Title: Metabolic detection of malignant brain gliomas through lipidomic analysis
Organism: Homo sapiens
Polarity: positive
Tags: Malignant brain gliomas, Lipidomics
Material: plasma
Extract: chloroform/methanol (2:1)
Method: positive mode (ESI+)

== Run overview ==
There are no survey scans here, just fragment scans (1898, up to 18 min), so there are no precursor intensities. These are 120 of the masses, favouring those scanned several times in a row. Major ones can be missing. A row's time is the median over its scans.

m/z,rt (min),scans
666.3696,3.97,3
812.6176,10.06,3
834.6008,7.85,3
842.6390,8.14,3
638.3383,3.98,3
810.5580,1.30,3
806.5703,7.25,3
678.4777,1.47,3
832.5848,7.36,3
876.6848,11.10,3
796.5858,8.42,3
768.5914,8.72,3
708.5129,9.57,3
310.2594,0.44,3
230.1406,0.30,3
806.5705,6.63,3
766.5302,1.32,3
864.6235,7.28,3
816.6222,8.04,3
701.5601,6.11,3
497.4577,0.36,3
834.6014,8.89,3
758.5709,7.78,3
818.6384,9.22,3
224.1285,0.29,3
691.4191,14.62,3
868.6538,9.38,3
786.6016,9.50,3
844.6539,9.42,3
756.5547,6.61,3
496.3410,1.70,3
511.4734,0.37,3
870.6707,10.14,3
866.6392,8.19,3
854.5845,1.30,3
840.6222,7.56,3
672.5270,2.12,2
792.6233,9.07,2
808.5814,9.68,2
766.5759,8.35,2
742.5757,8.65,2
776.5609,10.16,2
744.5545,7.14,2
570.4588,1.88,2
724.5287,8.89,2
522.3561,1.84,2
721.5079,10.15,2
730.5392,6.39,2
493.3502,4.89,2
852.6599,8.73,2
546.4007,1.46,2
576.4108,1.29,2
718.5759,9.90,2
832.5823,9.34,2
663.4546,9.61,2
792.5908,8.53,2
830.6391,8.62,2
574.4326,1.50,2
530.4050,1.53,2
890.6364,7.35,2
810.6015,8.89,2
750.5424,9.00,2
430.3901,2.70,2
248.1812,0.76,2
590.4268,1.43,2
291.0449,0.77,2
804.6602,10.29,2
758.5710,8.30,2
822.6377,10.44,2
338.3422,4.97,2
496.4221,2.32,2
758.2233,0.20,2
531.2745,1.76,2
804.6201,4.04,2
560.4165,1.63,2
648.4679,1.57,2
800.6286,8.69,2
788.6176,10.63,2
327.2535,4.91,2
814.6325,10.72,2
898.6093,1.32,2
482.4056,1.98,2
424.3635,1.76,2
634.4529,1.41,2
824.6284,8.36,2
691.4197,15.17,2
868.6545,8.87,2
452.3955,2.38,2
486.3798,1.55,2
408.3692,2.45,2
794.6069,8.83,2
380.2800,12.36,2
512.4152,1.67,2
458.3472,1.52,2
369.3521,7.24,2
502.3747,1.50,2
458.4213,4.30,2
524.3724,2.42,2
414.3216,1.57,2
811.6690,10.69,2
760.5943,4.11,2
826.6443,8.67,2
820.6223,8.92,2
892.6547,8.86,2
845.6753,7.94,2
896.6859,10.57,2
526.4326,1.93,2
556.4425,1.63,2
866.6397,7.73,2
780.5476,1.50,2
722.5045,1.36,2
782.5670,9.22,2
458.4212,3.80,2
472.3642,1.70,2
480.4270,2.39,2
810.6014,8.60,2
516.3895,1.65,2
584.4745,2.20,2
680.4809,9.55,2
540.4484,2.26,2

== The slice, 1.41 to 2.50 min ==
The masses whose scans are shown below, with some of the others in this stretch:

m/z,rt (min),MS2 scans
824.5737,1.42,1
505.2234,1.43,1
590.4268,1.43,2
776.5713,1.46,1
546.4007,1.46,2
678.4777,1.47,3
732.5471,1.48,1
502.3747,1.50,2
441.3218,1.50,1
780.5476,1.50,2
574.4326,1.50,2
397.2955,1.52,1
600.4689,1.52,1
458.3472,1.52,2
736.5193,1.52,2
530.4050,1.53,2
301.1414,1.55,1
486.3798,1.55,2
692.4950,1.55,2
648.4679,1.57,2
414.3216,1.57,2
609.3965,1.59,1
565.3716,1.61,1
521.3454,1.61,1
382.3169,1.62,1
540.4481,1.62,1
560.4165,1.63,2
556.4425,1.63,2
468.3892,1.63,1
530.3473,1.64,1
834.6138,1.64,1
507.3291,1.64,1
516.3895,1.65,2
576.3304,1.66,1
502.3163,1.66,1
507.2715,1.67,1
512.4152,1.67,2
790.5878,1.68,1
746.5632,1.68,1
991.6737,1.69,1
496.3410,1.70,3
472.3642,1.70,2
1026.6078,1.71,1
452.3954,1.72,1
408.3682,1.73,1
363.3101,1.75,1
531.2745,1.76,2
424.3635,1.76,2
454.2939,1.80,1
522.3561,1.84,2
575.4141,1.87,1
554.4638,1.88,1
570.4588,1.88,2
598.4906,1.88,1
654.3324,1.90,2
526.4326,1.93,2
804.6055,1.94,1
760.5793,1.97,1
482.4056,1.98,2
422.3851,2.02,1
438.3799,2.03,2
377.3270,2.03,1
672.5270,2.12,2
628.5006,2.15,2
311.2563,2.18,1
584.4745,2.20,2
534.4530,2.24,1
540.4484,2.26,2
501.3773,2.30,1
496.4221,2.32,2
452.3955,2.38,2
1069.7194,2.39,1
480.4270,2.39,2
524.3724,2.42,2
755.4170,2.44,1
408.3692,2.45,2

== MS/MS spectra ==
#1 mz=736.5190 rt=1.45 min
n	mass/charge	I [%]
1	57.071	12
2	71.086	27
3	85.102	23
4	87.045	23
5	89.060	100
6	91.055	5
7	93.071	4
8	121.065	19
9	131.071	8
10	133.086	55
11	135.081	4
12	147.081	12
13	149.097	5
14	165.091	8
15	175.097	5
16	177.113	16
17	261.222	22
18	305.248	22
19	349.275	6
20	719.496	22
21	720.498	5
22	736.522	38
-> Best ion formula, uncertain: C38H74NO12+. A better scan would help confirm this.
Peak assignments: 57.071 C4H9+ | 71.086 C5H11+ | 85.102 C6H13+ | 87.045 C4H7O2+ | 89.060 C4H9O2+ | 91.055 C7H7+ | 93.071 C7H9+ | 121.065 C8H9O+ | 131.071 C6H11O3+ | 133.086 C6H13O3+ | 135.081 C9H11O+ | 147.081 C10H11O+ | 149.097 C10H13O+ | 165.091 C10H13O2+ | 175.097 C8H15O4+ | 177.113 C8H17O4+ | 261.222 C18H29O+ | 305.248 C20H33O2+ | 349.275 C22H37O3+ | 719.496 C38H71O12+ (loss of NH3) | 736.522 precursor

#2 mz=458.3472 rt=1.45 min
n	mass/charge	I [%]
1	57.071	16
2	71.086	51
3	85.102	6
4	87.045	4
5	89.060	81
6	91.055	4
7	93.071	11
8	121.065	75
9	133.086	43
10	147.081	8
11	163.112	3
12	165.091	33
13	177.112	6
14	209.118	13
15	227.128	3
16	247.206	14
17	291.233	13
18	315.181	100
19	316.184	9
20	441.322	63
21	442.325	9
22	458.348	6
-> Likely formula C25H44O6 ([M+NH4]+, ion C25H48NO6+). Likely class: Benzene and substituted derivatives.
Structure candidates for C25H44O6 [M+NH4]+, most likely first: CCCCCCC(C)(C)c1ccc(OCCOCCOCCOCCOCCO)cc1 (28%) | CCCCCCCCCc1ccc(OCCOCCOCCOCCOCCO)cc1 (14%) | something else (58%)
Peak assignments: 57.071 C4H9+ | 71.086 C5H11+ | 85.102 C6H13+ | 93.071 C7H9+ | 121.065 C8H9O+ | 147.081 C10H11O+ | 165.091 C10H13O2+ | 209.118 C12H17O3+ | 247.206 C17H27O+ | 315.181 C16H27O6+ | 441.322 C25H45O6+ (loss of NH3) | 458.348 precursor

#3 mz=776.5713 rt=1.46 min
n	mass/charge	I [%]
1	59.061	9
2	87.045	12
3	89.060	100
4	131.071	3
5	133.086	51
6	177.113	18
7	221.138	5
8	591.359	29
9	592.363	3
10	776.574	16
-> Best ion formula, uncertain: C38H82NO14+. Likely class: Organooxygen compounds.
Structure candidates for C38H78O14 [M+NH4]+, most likely first: CCCCCCCCCCCCOCCOCCOCCOCCOCCOCCOCCOCCOCCOCCOCCOCCOCCO (42%) | something else (58%)
Peak assignments: 87.045 C4H7O2+ | 89.060 C4H9O2+ | 133.086 C6H13O3+ | 177.113 C8H17O4+ | 221.138 C10H21O5+ | 591.359 C26H55O14+ | 776.574 precursor

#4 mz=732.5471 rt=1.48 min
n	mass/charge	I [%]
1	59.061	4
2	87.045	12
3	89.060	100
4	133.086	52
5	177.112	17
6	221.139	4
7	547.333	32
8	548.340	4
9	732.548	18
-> [M+NH4]+ of C36H74O13; a weak lead is CCCCCCCCCCCCOCCOCCOCCOCCOCCOCCOCCOCCOCCOCCOCCOCCO or something close to it. Likely class: Organooxygen compounds.
Peak assignments: 87.045 C4H7O2+ | 89.060 C4H9O2+ | 133.086 C6H13O3+ | 177.112 C8H17O4+ | 221.139 C10H21O5+ | 547.333 C24H51O13+ | 732.548 precursor

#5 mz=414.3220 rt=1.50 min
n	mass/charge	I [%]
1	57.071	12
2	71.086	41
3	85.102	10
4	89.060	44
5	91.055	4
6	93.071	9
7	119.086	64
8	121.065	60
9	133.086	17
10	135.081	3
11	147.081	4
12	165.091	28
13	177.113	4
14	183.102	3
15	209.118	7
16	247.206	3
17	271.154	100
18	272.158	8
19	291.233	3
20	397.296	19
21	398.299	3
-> [M+NH4]+ of C23H40O5; a weak lead is nonoxynol 4, CCCCCCCCCc1ccc(OCCOCCOCCOCCO)cc1 or something close to it.
Peak assignments: 57.071 C4H9+ | 71.086 C5H11+ | 85.102 C6H13+ | 91.055 C7H7+ | 93.071 C7H9+ | 119.086 C9H11+ | 121.065 C8H9O+ | 165.091 C10H13O2+ | 209.118 C12H17O3+ | 271.154 C14H23O5+ | 397.296 C23H41O5+ (loss of NH3)

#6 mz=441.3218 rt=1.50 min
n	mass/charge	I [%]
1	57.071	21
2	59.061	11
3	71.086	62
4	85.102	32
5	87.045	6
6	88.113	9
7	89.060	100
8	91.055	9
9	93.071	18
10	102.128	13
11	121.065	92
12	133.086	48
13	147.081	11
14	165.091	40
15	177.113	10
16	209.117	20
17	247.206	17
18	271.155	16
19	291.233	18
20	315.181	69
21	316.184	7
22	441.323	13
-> Appears at about the same time as scan 2, and the two masses fit one molecule, C25H44O6, as [M+NH4]+ there and [M+H]+ here. [M+H]+ of C25H44O6; a weak lead is CCCCCCC(C)(C)c1ccc(OCCOCCOCCOCCOCCO)cc1 or something close to it. Likely class: Benzene and substituted derivatives.
Structure candidates for C25H44O6 [M+H]+, most likely first: CCCCCCC(C)(C)c1ccc(OCCOCCOCCOCCOCCO)cc1 (19%) | CCCCCCCCCc1ccc(OCCOCCOCCOCCOCCO)cc1 (13%) | something else (68%)
Peak assignments: 57.071 C4H9+ | 71.086 C5H11+ | 85.102 C6H13+ | 87.045 C4H7O2+ | 91.055 C7H7+ | 93.071 C7H9+ | 121.065 C8H9O+ | 147.081 C10H11O+ | 165.091 C10H13O2+ | 209.117 C12H17O3+ | 247.206 C17H27O+ | 271.155 C14H23O5+ | 291.233 C19H31O2+ | 315.181 C16H27O6+ | 441.323 precursor

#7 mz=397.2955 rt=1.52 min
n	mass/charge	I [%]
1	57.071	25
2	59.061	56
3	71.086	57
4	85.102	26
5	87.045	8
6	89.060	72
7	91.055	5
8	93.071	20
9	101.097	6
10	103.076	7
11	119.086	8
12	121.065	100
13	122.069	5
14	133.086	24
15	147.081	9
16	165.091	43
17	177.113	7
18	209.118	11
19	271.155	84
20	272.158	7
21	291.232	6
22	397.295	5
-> Appears at about the same time as scan 5, and together they fit one molecule, C23H40O5, as [M+NH4]+ there and [M+H]+ here. The ion is then C23H41O5+.
Structure candidates for C23H40O5 [M+H]+, most likely first: CCCCCCC(C)(C)c1ccc(OCCOCCOCCOCCO)cc1 (8%) | nonoxynol 4, CCCCCCCCCc1ccc(OCCOCCOCCOCCO)cc1 (7%) | something else (85%)
Peak assignments: 57.071 C4H9+ | 71.086 C5H11+ | 85.102 C6H13+ | 87.045 C4H7O2+ | 91.055 C7H7+ | 93.071 C7H9+ | 101.097 C6H13O+ | 103.076 C5H11O2+ | 119.086 C9H11+ | 121.065 C8H9O+ | 147.081 C10H11O+ | 165.091 C10H13O2+ | 209.118 C12H17O3+ | 271.155 C14H23O5+ | 291.232 C19H31O2+ | 397.295 precursor

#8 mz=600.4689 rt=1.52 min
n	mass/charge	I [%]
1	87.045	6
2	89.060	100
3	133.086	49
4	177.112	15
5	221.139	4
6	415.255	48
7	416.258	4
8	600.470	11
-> Likely Polidocanol, CCCCCCCCCCCCOCCOCCOCCOCCOCCOCCOCCOCCOCCO or a close isomer (C30H62O10, [M+NH4]+). Likely class: Organooxygen compounds.
Peak assignments: 87.045 C4H7O2+ | 89.060 C4H9O2+ | 133.086 C6H13O3+ | 177.112 C8H17O4+ | 415.255 C18H39O10+ | 600.470 precursor

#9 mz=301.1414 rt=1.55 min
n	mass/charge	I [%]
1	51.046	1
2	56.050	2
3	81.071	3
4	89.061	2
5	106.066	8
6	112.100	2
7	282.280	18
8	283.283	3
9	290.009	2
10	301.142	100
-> Best ion formula, uncertain: C16H22NaO4+. A better scan would help confirm this.

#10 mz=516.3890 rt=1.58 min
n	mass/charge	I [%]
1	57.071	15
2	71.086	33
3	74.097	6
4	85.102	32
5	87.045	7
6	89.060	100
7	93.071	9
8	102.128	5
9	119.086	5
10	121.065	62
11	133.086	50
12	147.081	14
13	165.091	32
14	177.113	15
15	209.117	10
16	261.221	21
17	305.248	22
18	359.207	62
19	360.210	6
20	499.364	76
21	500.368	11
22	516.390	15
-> [M+NH4]+ of C28H50O7; a weak lead is CCCCCCCCCCc1ccc(OCCOCCOCCOCCOCCOCCO)cc1 or something close to it.
Structure candidates for C28H50O7 [M+NH4]+, most likely first: CCCCCCCCCCc1ccc(OCCOCCOCCOCCOCCOCCO)cc1 (30%) | CCCCCCCC(C)(C)c1ccc(OCCOCCOCCOCCOCCOCCO)cc1 (in silico) (3%) | something else (67%)
Peak assignments: 57.071 C4H9+ | 71.086 C5H11+ | 85.102 C6H13+ | 87.045 C4H7O2+ | 93.071 C7H9+ | 119.086 C9H11+ | 121.065 C8H9O+ | 147.081 C10H11O+ | 165.091 C10H13O2+ | 209.117 C12H17O3+ | 359.207 C18H31O7+ | 499.364 C28H51O7+ (loss of NH3) | 516.390 precursor

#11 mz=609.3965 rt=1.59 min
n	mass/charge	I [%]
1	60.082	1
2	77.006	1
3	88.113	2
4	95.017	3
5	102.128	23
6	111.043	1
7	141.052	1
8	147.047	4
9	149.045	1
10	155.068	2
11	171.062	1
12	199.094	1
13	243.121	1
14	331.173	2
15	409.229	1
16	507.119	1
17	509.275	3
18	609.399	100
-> Low-mass fragments fit 102.128 C6H16N+, 88.113 C5H14N+.

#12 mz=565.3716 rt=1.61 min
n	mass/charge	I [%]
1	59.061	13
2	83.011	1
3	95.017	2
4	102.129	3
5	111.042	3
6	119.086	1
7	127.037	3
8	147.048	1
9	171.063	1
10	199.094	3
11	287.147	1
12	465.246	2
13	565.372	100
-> Best ion formula, uncertain: C30H54NaO8+.

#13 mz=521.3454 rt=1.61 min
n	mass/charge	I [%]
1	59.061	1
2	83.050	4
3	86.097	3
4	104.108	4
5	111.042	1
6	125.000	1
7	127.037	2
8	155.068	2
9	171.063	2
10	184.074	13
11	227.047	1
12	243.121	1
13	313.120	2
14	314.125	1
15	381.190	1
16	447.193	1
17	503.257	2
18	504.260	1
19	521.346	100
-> Comes out with scan 10, and the two masses fit one molecule, C28H50O7, as [M+NH4]+ there and [M+Na]+ here. Going by this scan only: Low-mass fragments fit 104.108 C5H14NO+, 86.097 C5H12N+, 83.050 C5H7O+.

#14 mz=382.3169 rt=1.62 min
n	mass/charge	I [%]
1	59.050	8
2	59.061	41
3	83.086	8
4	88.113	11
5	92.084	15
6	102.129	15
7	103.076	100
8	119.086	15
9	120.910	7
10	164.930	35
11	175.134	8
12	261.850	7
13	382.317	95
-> Low-mass fragments fit 119.086 C9H11+, 103.076 C5H11O2+, 102.129 C6H16N+, 88.113 C5H14N+, 83.086 C6H11+.

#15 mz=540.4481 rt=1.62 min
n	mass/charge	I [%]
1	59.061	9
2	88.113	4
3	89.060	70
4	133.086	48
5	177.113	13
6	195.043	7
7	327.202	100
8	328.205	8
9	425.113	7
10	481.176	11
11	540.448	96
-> [M+NH4]+ of C28H58O8; a weak lead is CCCCCCCCCCCCCCOCCOCCOCCOCCOCCOCCOCCO or something close to it. Likely class: Organooxygen compounds.
Peak assignments: 327.202 C14H31O8+ | 540.448 precursor

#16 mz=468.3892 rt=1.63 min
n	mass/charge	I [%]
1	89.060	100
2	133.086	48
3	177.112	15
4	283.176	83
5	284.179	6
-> Likely formula C24H50O7 ([M+NH4]+, ion C24H54NO7+). Likely class: Organooxygen compounds.
Structure candidates for C24H50O7 [M+NH4]+, most likely first: Hexaethylene glycol monododecyl ether, CCCCCCCCCCCCOCCOCCOCCOCCOCCOCCO (38%) | CCCCCCCCCCC(C)OCCOCCOCCOCCOCCOCCO (in silico) (5%) | something else (57%)
Peak assignments: 283.176 C12H27O7+

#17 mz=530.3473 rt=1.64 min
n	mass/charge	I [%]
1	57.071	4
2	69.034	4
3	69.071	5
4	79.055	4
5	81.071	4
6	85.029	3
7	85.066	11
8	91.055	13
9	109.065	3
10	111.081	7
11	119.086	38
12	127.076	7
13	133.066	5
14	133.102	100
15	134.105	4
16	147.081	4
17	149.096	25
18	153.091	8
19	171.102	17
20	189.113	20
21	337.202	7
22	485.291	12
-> Likely formula C31H44O6 ([M+NH4]+, ion C31H48NO6+). Likely class: Benzene and substituted derivatives. A better scan would help confirm this.
Peak assignments: 57.071 C4H9+ | 69.071 C5H9+ | 85.066 C5H9O+ | 91.055 C7H7+ | 111.081 C7H11O+ | 119.086 C9H11+ | 127.076 C7H11O2+ | 133.066 C9H9O+ | 133.102 C10H13+ | 147.081 C10H11O+ | 149.096 C10H13O+ | 153.091 C9H13O2+ | 171.102 C9H15O3+ | 189.113 C9H17O4+ | 337.202 C19H29O5+ | 485.291 C29H41O6+ (loss of C2H7N)

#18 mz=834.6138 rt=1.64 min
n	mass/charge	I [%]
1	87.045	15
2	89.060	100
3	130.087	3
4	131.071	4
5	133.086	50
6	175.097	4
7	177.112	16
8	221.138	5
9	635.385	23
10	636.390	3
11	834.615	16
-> [M+NH4]+ of C41H84O15; a weak lead is CCCCCCCCCCCCCOCCOCCOCCOCCOCCOCCOCCOCCOCCOCCOCCOCCOCCOCCO or something close to it.
Peak assignments: 87.045 C4H7O2+ | 89.060 C4H9O2+ | 133.086 C6H13O3+ | 177.112 C8H17O4+ | 834.615 precursor

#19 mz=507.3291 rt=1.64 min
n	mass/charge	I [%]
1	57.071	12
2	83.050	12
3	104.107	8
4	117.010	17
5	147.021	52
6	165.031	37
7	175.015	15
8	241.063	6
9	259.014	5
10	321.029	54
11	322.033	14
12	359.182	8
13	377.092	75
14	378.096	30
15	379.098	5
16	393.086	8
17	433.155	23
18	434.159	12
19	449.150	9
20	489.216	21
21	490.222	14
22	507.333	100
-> Composition C27H48NaO7+; not identified further. A better scan would help confirm this.

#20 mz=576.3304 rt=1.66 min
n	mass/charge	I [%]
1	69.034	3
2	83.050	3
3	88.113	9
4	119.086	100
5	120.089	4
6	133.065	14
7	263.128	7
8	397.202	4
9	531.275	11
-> Candidate ion formulas, none certain: C28H51NO9P+ 0.60. Top candidate: [M+H]+ of C28H50NO9P. Assuming C28H51NO9P+: peaks explained: 531.275 C26H44O9P+, 397.202 C17H34O8P+, 263.128 C15H19O4+, 133.065 C9H9O+, 119.086 C9H11+, 88.113 C5H14N+. Precursor loses C2H7N to 531.275.

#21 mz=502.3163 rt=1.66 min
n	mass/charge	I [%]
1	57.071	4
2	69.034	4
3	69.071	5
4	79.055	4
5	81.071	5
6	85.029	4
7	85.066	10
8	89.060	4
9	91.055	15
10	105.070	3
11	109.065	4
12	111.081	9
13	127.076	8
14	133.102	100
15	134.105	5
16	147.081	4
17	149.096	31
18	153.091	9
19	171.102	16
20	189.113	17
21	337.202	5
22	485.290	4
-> Level 3: C29H40O6 | [M+NH4]+ | CCCc1ccc(C2OC(C(O)CO)C3OC(c4ccc(CCC)cc4)OC(CCC)C3O2)cc1 or isomer. (Benzene and substituted derivatives).
Peak assignments: 79.055 C6H7+ | 85.066 C5H9O+ | 91.055 C7H7+ | 105.070 C8H9+ | 109.065 C7H9O+ | 133.102 C10H13+ | 147.081 C10H11O+ | 149.096 C10H13O+ | 153.091 C9H13O2+ | 171.102 C9H15O3+ | 189.113 C9H17O4+ | 485.290 C29H41O6+ (loss of NH3)

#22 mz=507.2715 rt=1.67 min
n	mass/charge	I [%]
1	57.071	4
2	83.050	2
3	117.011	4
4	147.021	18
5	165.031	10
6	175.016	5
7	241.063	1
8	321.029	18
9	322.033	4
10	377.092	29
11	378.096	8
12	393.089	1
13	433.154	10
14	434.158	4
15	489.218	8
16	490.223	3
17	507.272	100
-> Comes out with scan 21, and the two masses fit one molecule, C29H40O6, as [M+NH4]+ there and [M+Na]+ here. The ion is then C29H40NaO6+.

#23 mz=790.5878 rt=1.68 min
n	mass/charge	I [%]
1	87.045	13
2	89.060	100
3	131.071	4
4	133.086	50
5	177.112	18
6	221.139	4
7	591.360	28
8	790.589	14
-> Likely formula C39H80O14 ([M+NH4]+, ion C39H84NO14+). Likely class: Organooxygen compounds.
Peak assignments: 87.045 C4H7O2+ | 89.060 C4H9O2+ | 133.086 C6H13O3+ | 177.112 C8H17O4+ | 591.360 C26H55O14+ | 790.589 precursor

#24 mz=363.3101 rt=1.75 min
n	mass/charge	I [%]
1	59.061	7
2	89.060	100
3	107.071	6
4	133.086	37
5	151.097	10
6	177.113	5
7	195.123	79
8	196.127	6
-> Likely formula C20H42O5 ([M+H]+, ion C20H43O5+). Likely class: Organooxygen compounds.
Peak assignments: 107.071 C4H11O3+ | 151.097 C6H15O4+ | 195.123 C8H19O5+

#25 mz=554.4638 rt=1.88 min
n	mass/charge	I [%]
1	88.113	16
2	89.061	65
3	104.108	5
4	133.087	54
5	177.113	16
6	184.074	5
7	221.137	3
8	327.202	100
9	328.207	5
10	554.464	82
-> Likely formula C29H60O8 ([M+NH4]+, ion C29H64NO8+).
Structure candidates for C29H60O8 [M+NH4]+, most likely first: CCCCCCCCCCCCCCCOCCOCCOCCOCCOCCOCCOCCO (24%) | CCCCCCCCCCCCCC(C)OCCOCCOCCOCCOCCOCCOCCO (in silico) (6%) | something else (70%)
Peak assignments: 327.202 C14H31O8+ | 554.464 precursor

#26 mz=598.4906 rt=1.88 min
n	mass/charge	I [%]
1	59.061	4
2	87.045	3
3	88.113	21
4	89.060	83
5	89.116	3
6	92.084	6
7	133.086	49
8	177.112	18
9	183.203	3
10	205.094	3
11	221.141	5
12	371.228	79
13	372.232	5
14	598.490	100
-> Composition C31H68NO9+; not identified further.
Peak assignments: 371.228 C16H35O9+ | 598.490 precursor

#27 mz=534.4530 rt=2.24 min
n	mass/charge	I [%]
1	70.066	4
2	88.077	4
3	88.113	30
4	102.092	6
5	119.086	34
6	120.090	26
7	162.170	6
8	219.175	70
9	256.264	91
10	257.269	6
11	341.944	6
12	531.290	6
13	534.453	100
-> Level 4: C33H60NO4+.
Peak assignments: 70.066 C4H8N+ | 88.077 C4H10NO+ | 88.113 C5H14N+ | 102.092 C5H12NO+ | 119.086 C9H11+ | 219.175 C15H23O+ | 256.264 C16H34NO+ | 534.453 precursor

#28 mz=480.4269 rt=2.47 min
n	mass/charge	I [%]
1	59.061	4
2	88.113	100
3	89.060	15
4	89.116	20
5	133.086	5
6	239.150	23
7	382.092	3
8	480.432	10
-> Composition C26H58NO6+; not identified further.
Peak assignments: 239.150 C10H23O6+ | 480.432 precursor

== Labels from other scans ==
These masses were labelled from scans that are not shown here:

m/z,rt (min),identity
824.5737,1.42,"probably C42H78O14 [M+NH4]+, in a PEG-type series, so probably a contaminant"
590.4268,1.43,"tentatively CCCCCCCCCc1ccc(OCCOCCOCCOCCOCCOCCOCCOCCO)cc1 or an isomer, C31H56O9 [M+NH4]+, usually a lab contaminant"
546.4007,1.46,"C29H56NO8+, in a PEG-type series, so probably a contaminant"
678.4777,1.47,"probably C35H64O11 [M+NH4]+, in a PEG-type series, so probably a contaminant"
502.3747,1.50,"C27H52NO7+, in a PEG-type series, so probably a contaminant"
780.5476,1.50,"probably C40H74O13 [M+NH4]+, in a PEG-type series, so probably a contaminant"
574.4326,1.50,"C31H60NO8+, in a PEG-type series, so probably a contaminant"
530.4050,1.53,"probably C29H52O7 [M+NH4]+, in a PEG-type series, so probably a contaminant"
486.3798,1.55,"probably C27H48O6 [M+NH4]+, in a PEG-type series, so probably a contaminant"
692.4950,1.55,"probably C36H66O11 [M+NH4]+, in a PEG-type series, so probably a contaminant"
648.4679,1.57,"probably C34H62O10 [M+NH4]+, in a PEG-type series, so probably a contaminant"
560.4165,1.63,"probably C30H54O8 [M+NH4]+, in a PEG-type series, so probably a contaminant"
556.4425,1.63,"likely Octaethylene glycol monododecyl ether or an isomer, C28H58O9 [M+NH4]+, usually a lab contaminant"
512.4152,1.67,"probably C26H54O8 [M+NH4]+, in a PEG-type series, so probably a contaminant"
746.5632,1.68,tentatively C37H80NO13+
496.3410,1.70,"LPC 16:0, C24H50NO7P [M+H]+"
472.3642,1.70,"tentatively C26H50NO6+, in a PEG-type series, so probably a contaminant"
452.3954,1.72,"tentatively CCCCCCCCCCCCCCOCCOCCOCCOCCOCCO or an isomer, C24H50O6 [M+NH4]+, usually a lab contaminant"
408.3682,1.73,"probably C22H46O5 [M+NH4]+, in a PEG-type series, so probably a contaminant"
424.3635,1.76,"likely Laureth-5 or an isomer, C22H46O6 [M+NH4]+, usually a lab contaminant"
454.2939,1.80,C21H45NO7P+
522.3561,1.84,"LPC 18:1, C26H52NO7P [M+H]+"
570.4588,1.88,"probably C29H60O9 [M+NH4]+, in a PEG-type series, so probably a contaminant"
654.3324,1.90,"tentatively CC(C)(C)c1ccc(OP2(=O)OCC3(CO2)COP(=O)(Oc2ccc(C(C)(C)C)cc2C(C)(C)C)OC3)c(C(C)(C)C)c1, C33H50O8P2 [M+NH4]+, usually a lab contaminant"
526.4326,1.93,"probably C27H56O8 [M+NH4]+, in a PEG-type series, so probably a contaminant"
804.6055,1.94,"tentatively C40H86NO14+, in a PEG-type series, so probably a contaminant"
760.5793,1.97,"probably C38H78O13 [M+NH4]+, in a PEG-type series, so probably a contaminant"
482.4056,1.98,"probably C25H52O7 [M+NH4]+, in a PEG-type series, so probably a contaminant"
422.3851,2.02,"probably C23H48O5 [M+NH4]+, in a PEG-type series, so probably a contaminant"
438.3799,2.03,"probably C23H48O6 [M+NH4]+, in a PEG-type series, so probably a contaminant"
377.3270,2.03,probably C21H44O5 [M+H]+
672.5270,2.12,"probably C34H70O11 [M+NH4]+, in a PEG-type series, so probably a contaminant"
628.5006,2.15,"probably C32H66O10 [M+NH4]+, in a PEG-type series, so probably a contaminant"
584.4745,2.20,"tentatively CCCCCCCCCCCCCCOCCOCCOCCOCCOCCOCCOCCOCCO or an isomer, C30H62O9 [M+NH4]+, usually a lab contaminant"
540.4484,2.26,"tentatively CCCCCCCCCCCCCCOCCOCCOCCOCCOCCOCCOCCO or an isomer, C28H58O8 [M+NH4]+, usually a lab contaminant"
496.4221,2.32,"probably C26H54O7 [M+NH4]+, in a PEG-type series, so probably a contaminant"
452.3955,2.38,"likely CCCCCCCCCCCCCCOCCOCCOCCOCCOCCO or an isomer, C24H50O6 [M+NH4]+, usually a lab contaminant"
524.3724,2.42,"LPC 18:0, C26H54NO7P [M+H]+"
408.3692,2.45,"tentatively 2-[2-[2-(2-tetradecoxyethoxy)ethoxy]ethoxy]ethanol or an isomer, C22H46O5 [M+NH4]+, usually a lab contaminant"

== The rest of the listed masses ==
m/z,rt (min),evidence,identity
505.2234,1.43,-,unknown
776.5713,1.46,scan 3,"tentatively C38H82NO14+, in a PEG-type series, so probably a contaminant"
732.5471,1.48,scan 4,"tentatively CCCCCCCCCCCCOCCOCCOCCOCCOCCOCCOCCOCCOCCOCCOCCOCCO or an isomer, C36H74O13 [M+NH4]+, usually a lab contaminant"
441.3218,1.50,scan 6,"tentatively CCCCCCC(C)(C)c1ccc(OCCOCCOCCOCCOCCO)cc1 or an isomer, C25H44O6 [M+H]+, usually a lab contaminant"
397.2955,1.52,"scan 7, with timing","probably [M+H]+ of the molecule that gives 414.3216 (tentatively nonoxynol 4 or an isomer), usually a lab contaminant"
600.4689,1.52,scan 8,"likely Polidocanol or an isomer, C30H62O10 [M+NH4]+, usually a lab contaminant"
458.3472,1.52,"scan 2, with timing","probably [M+NH4]+ of the molecule that gives 441.3218 (tentatively CCCCCCC(C)(C)c1ccc(OCCOCCOCCOCCOCCO)cc1 or an isomer), usually a lab contaminant"
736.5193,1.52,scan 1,"tentatively C38H74NO12+, in a PEG-type series, so probably a contaminant"
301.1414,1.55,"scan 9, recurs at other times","tentatively C16H22NaO4+ (perhaps background, or a peak's tail)"
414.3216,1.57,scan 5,"tentatively nonoxynol 4 or an isomer, C23H40O5 [M+NH4]+, usually a lab contaminant"
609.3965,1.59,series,"likely an ethoxylated polymer, in a series with steps of C2H4O"
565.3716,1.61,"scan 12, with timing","probably [M+Na]+ of the molecule that gives 560.4165 (C30H54O8), in a PEG-type series, so probably a contaminant"
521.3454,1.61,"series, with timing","probably [M+Na]+ of the molecule that gives 516.3895 (tentatively CCCCCCCCCCc1ccc(OCCOCCOCCOCCOCCOCCO)cc1 or an isomer), usually a lab contaminant"
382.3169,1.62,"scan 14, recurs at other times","unknown (perhaps background, or a peak's tail)"
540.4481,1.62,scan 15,"tentatively CCCCCCCCCCCCCCOCCOCCOCCOCCOCCOCCOCCO or an isomer, C28H58O8 [M+NH4]+, usually a lab contaminant"
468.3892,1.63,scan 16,"probably C24H50O7 [M+NH4]+, in a PEG-type series, so probably a contaminant"
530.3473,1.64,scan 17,probably C31H44O6 [M+NH4]+
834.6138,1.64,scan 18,"tentatively CCCCCCCCCCCCCOCCOCCOCCOCCOCCOCCOCCOCCOCCOCCOCCOCCOCCOCCO or an isomer, C41H84O15 [M+NH4]+, usually a lab contaminant"
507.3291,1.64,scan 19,probably C27H48NaO7+
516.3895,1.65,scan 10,"tentatively CCCCCCCCCCc1ccc(OCCOCCOCCOCCOCCOCCO)cc1 or an isomer, C28H50O7 [M+NH4]+, usually a lab contaminant"
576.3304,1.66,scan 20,unknown
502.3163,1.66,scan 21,"tentatively CCCc1ccc(C2OC(C(O)CO)C3OC(c4ccc(CCC)cc4)OC(CCC)C3O2)cc1 or an isomer, C29H40O6 [M+NH4]+"
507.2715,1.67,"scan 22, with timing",probably [M+Na]+ of the molecule that gives 502.3163 (C29H40O6)
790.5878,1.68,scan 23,probably C39H80O14 [M+NH4]+
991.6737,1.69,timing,probably [2M+H]+ of the molecule that gives 496.3410 (LPC 16:0)
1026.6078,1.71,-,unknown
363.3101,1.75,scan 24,probably C20H42O5 [M+H]+
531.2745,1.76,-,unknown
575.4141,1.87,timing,"probably [M+Na]+ of the molecule that gives 570.4588 (C29H60O9), in a PEG-type series, so probably a contaminant"
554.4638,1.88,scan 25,"probably C29H60O8 [M+NH4]+, in a PEG-type series, so probably a contaminant"
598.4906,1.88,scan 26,"C31H68NO9+, in a PEG-type series, so probably a contaminant"
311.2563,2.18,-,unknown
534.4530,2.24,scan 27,C33H60NO4+
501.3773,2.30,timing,"probably [M+Na]+ of the molecule that gives 496.4221 (C26H54O7), in a PEG-type series, so probably a contaminant"
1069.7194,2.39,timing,probably [2M+Na]+ of the molecule that gives 524.3724 (LPC 18:0)
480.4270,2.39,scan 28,C26H58NO6+
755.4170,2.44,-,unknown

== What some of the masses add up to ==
- At 1.50 min, 2 masses probably come from one molecule, tentatively CCCCCCC(C)(C)c1ccc(OCCOCCOCCOCCOCCO)cc1 or an isomer (C25H44O6), usually a lab contaminant: 441.3218 [M+H]+ and 458.3472 [M+NH4]+.
- At 1.57 min, 2 masses probably come from one molecule, tentatively nonoxynol 4 or an isomer (C23H40O5), usually a lab contaminant: 414.3216 [M+NH4]+ and 397.2955 [M+H]+.
- At 1.63 min, 2 masses probably come from one molecule, C30H54O8, in a PEG-type series, so probably a contaminant: 560.4165 [M+NH4]+ and 565.3716 [M+Na]+.
- At 1.65 min, 2 masses probably come from one molecule, tentatively CCCCCCCCCCc1ccc(OCCOCCOCCOCCOCCOCCO)cc1 or an isomer (C28H50O7), usually a lab contaminant: 516.3895 [M+NH4]+ and 521.3454 [M+Na]+.
- At 1.66 min, 2 masses probably come from one molecule, tentatively CCCc1ccc(C2OC(C(O)CO)C3OC(c4ccc(CCC)cc4)OC(CCC)C3O2)cc1 or an isomer (C29H40O6): 502.3163 [M+NH4]+ and 507.2715 [M+Na]+.
- At 1.70 min, 2 masses probably come from one molecule, LPC 16:0 (C24H50NO7P): 496.3410 [M+H]+ and 991.6737 [2M+H]+.
- At 1.88 min, 2 masses probably come from one molecule, C29H60O9, in a PEG-type series, so probably a contaminant: 570.4588 [M+NH4]+ and 575.4141 [M+Na]+.
- At 2.32 min, 2 masses probably come from one molecule, C26H54O7, in a PEG-type series, so probably a contaminant: 496.4221 [M+NH4]+ and 501.3773 [M+Na]+.
- At 2.42 min, 2 masses probably come from one molecule, LPC 18:0 (C26H54NO7P): 524.3724 [M+H]+ and 1069.7194 [2M+Na]+.